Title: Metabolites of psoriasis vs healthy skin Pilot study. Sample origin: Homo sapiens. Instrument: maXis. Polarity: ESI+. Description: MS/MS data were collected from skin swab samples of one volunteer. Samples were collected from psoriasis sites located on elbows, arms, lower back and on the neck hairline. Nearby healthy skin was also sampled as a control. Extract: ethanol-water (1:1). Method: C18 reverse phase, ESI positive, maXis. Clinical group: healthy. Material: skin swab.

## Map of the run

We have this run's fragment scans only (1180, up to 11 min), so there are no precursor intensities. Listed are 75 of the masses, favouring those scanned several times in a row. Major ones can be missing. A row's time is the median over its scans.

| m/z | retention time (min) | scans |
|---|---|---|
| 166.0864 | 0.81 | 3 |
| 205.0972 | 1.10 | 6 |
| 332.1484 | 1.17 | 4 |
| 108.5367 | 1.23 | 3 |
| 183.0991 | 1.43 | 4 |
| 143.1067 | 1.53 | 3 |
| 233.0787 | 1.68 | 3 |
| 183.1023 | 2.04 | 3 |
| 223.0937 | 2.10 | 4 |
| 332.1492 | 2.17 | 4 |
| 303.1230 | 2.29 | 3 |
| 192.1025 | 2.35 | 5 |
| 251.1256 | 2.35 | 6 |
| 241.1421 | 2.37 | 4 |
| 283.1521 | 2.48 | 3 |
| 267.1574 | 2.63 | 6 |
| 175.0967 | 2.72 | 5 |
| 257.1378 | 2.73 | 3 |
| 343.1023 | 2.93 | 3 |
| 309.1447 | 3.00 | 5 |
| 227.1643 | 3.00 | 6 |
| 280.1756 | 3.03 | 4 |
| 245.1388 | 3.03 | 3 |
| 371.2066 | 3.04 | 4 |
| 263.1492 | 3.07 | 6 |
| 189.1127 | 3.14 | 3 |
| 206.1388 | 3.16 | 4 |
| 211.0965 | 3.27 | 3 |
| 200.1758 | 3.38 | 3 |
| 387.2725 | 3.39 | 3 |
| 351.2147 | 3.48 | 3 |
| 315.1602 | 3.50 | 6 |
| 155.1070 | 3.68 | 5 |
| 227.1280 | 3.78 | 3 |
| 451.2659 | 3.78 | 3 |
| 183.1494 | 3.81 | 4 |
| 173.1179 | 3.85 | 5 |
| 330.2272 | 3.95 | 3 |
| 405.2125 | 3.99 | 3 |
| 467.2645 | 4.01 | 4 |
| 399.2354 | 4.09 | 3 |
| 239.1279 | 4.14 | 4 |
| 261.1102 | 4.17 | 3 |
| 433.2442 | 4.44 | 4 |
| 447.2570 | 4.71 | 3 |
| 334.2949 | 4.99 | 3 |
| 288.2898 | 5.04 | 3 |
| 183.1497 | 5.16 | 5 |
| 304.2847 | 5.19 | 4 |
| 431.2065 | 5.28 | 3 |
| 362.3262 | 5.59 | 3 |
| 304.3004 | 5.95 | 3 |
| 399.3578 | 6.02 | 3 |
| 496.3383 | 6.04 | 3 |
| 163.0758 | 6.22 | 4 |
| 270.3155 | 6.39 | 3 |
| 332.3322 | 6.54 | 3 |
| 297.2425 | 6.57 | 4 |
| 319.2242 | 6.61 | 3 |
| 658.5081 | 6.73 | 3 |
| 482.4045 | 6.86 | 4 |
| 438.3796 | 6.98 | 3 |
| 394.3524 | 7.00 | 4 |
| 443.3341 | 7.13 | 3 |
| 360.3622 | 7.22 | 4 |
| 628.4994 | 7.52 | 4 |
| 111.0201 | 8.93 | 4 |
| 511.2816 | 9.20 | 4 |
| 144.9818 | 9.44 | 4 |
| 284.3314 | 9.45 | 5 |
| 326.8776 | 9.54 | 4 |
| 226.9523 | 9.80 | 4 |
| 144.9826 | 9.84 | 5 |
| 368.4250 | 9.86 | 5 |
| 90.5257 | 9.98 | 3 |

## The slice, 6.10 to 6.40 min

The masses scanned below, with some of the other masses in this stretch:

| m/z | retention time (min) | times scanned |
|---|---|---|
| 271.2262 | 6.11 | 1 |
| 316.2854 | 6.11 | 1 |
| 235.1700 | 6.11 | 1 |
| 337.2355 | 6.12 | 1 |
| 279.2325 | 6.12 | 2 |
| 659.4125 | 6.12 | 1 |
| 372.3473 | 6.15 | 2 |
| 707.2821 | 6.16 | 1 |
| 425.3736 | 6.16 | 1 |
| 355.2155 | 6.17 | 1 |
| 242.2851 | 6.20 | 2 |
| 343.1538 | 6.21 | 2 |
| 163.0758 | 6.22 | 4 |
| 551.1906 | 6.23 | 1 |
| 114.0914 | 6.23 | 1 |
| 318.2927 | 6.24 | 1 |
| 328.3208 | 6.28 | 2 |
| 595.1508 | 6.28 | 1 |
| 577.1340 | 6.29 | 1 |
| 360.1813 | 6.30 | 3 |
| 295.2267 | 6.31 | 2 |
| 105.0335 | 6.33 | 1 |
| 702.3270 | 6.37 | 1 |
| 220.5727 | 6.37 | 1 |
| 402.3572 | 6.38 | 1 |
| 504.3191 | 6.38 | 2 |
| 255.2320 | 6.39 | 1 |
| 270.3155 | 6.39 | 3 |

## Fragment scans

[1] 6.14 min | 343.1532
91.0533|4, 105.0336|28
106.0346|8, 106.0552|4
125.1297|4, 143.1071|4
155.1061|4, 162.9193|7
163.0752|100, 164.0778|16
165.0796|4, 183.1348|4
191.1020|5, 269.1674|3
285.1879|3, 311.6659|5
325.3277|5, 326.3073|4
Tentatively Di(propylene glycol) dibenzoate, CC(COCC(C)OC(=O)c1ccccc1)OC(=O)c1ccccc1 or a related isomer (C20H22O5, [M+H]+). A better scan would help confirm this.
Ranked candidates for C20H22O5 [M+H]+: Di(propylene glycol) dibenzoate, CC(COCC(C)OC(=O)c1ccccc1)OC(=O)c1ccccc1 35%; 2-(2-benzoyloxypropoxy)propyl benzoate, CC(COC(=O)c1ccccc1)OCC(C)OC(=O)c1ccccc1 6%; 3-(3-benzoyloxypropoxy)propyl benzoate, O=C(OCCCOCCCOC(=O)c1ccccc1)c1ccccc1 4%; none of these 55%
Fragment ions: 91.0533: C7H7+; 105.0336: C7H5O+; 163.0752: C10H11O2+ loss of C10H12O3

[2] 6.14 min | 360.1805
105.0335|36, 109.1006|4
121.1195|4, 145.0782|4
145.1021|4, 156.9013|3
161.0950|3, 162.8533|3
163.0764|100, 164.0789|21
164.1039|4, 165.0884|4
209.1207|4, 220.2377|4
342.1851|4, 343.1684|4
The ion is C20H26NO5+. A better scan would help confirm this.

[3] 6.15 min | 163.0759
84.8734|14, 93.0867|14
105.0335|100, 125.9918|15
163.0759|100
C10H11O2+; most likely C10H10O2 as [M+H]+. No structure assigned.
Ranked candidates for C10H10O2 [M+H]+: 1-hexa-1,3,5-triynoxybutan-2-ol, C#CC#CC#COCC(O)CC 18%; Allyl benzoate, C=CCOC(=O)c1ccccc1 13%; Benzoylacetone, CC(=O)CC(=O)c1ccccc1 9%; none of these 60%
Fragment ions: 105.0335: C7H5O+ loss of C3H6O; 163.0759: C10H11O2+ precursor

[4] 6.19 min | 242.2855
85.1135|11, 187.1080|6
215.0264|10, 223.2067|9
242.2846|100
Best ion formula, uncertain: C16H36N+. A better scan would help confirm this.

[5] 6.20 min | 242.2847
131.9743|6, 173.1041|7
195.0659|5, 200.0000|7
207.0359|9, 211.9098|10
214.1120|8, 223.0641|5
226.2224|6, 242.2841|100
Best ion formula, uncertain: C16H36N+.

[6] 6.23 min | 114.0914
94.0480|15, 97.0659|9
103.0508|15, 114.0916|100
The ion is C6H12NO+.

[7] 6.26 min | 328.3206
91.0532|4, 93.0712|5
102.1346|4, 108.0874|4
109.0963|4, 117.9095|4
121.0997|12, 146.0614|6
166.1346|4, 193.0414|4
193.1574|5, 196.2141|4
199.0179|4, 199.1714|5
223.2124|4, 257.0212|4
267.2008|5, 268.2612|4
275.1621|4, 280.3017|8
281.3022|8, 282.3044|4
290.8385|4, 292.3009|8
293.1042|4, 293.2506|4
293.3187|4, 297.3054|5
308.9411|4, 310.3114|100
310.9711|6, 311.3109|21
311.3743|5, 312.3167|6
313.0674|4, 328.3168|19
Best ion formula, uncertain: C20H42NO2+.
Fragment ions: 292.3009: C20H38N+ loss of 2 H2O; 310.3114: C20H40NO+ loss of H2O

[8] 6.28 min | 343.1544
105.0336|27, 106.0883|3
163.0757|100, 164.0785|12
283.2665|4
Tentatively Di(propylene glycol) dibenzoate, CC(COCC(C)OC(=O)c1ccccc1)OC(=O)c1ccccc1 or a related isomer (C20H22O5, [M+H]+). A better scan would help confirm this.
Ranked candidates for C20H22O5 [M+H]+: Di(propylene glycol) dibenzoate, CC(COCC(C)OC(=O)c1ccccc1)OC(=O)c1ccccc1 39%; 2-(2-benzoyloxypropoxy)propyl benzoate, CC(COC(=O)c1ccccc1)OCC(C)OC(=O)c1ccccc1 6%; 3-(3-benzoyloxypropoxy)propyl benzoate, O=C(OCCCOCCCOC(=O)c1ccccc1)c1ccccc1 5%; none of these 50%
Fragment ions: 105.0336: C7H5O+; 163.0757: C10H11O2+ loss of C10H12O3

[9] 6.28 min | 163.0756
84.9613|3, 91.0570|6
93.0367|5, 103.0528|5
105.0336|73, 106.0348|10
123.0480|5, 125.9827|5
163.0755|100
The ion is C10H11O2+. A better scan would help confirm this.
Ranked candidates for C10H10O2 [M+H]+: Benzoylacetone, CC(=O)CC(=O)c1ccccc1 37%; Allyl benzoate, C=CCOC(=O)c1ccccc1 16%; none of these 47%
Fragment ions: 105.0336: C7H5O+ loss of C3H6O; 163.0755: C10H11O2+ precursor

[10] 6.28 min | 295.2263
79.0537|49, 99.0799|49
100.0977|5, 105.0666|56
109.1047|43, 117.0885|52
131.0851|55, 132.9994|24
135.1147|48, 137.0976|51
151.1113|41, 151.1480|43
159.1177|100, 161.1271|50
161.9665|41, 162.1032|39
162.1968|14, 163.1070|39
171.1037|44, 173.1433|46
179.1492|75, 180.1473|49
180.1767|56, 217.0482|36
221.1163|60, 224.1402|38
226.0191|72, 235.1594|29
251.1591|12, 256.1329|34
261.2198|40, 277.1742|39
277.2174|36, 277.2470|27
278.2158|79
Small ions: 151.1480 C11H19+, 79.0537 C6H7+. Formula: undetermined. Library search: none.

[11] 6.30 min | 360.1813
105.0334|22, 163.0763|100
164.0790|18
[M+NH4]+ of C20H22O5; best candidate, uncertain: Di(propylene glycol) dibenzoate, CC(COCC(C)OC(=O)c1ccccc1)OC(=O)c1ccccc1. Class: Benzene and substituted derivatives. A better scan would help confirm this.
Ranked candidates for C20H22O5 [M+NH4]+: Di(propylene glycol) dibenzoate, CC(COCC(C)OC(=O)c1ccccc1)OC(=O)c1ccccc1 56%; 2-(2-benzoyloxypropoxy)propyl benzoate, CC(COC(=O)c1ccccc1)OCC(C)OC(=O)c1ccccc1 10%; 2-(1-benzoyloxypropan-2-yloxy)propyl benzoate, CC(COC(=O)c1ccccc1)OC(C)COC(=O)c1ccccc1 5%; 3-(3-benzoyloxypropoxy)propyl benzoate, O=C(OCCCOCCCOC(=O)c1ccccc1)c1ccccc1 4%; none of these 25%
Fragment ions: 105.0334: C7H5O+; 163.0763: C10H11O2+ loss of C10H15NO3

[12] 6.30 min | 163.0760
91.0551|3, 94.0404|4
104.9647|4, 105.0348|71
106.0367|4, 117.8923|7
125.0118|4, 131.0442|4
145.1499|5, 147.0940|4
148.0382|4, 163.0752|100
The ion is C10H11O2+. A better scan would help confirm this.

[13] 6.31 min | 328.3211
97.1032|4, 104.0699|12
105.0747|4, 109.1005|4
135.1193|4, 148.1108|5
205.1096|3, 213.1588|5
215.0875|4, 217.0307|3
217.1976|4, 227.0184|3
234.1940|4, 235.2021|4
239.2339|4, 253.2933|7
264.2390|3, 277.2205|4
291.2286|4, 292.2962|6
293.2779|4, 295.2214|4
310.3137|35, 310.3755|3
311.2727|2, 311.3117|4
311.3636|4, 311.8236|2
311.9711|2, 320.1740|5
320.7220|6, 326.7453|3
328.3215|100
The ion is C20H42NO2+.

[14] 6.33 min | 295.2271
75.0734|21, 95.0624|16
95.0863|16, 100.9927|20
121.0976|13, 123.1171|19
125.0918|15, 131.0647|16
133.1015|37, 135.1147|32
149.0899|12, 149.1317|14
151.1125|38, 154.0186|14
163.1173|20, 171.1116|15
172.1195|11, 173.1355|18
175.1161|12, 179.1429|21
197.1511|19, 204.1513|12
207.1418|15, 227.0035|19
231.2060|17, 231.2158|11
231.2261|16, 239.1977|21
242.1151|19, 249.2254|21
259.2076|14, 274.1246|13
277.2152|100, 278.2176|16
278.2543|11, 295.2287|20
The ion is C18H31O3+. Some main peaks are unassigned, so the spectrum may be mixed.

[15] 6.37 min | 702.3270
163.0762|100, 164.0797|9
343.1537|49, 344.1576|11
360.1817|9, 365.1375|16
Appears at about the same time as scan 11, and the two masses fit one molecule, C20H22O5, as [M+NH4]+ there and [2M+NH4]+ here. [2M+NH4]+ of C20H22O5; best candidate, uncertain: Di(propylene glycol) dibenzoate, CC(COCC(C)OC(=O)c1ccccc1)OC(=O)c1ccccc1. Class: Benzene and substituted derivatives. This ion alone may not settle the call.
Fragment ions: 163.0762: C10H11O2+; 343.1537: C20H23O5+; 360.1817: C20H26NO5+; 365.1375: C22H21O5+

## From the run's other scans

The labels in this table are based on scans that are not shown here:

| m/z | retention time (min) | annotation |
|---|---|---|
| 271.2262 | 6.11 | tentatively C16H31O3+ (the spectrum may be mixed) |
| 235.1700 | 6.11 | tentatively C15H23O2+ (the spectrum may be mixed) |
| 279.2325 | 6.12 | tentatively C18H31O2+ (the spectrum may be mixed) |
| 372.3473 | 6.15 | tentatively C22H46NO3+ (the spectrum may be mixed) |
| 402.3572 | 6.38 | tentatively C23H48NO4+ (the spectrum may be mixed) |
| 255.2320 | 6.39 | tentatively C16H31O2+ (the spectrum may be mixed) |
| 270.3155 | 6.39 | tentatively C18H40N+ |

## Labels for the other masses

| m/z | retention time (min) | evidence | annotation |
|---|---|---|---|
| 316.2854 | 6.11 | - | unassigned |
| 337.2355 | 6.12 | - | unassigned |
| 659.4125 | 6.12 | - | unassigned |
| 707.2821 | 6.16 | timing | probably [2M+Na]+ of the molecule that gives 343.1538 (tentatively Di(propylene glycol) dibenzoate or an isomer), usually a lab contaminant |
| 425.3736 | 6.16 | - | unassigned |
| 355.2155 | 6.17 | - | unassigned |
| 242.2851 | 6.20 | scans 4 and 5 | tentatively C16H36N+ |
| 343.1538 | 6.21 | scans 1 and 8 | tentatively Di(propylene glycol) dibenzoate or an isomer, C20H22O5 [M+H]+, usually a lab contaminant |
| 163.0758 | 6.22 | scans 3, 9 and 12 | probably C10H10O2 [M+H]+ |
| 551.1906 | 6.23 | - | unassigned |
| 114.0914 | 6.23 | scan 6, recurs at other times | probably C6H12NO+ (perhaps background, or a peak's tail) |
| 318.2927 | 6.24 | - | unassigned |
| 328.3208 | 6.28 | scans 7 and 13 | tentatively C20H42NO2+ |
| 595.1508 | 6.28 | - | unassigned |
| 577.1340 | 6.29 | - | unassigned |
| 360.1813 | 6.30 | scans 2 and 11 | tentatively Di(propylene glycol) dibenzoate, C20H22O5 [M+NH4]+, usually a lab contaminant |
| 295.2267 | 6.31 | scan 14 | probably C18H31O3+ (the spectrum may be mixed) |
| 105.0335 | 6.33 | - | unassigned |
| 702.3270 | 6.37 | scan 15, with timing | probably [2M+NH4]+ of the molecule that gives 360.1813 (tentatively Di(propylene glycol) dibenzoate), usually a lab contaminant |
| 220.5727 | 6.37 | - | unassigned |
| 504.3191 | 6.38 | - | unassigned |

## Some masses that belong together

- At 6.21 min, 2 masses probably come from one molecule, tentatively Di(propylene glycol) dibenzoate or an isomer (C20H22O5), usually a lab contaminant: 343.1538 [M+H]+ and 707.2821 [2M+Na]+.
- At 6.30 min, 2 masses probably come from one molecule, tentatively Di(propylene glycol) dibenzoate (C20H22O5), usually a lab contaminant: 360.1813 [M+NH4]+ and 702.3270 [2M+NH4]+.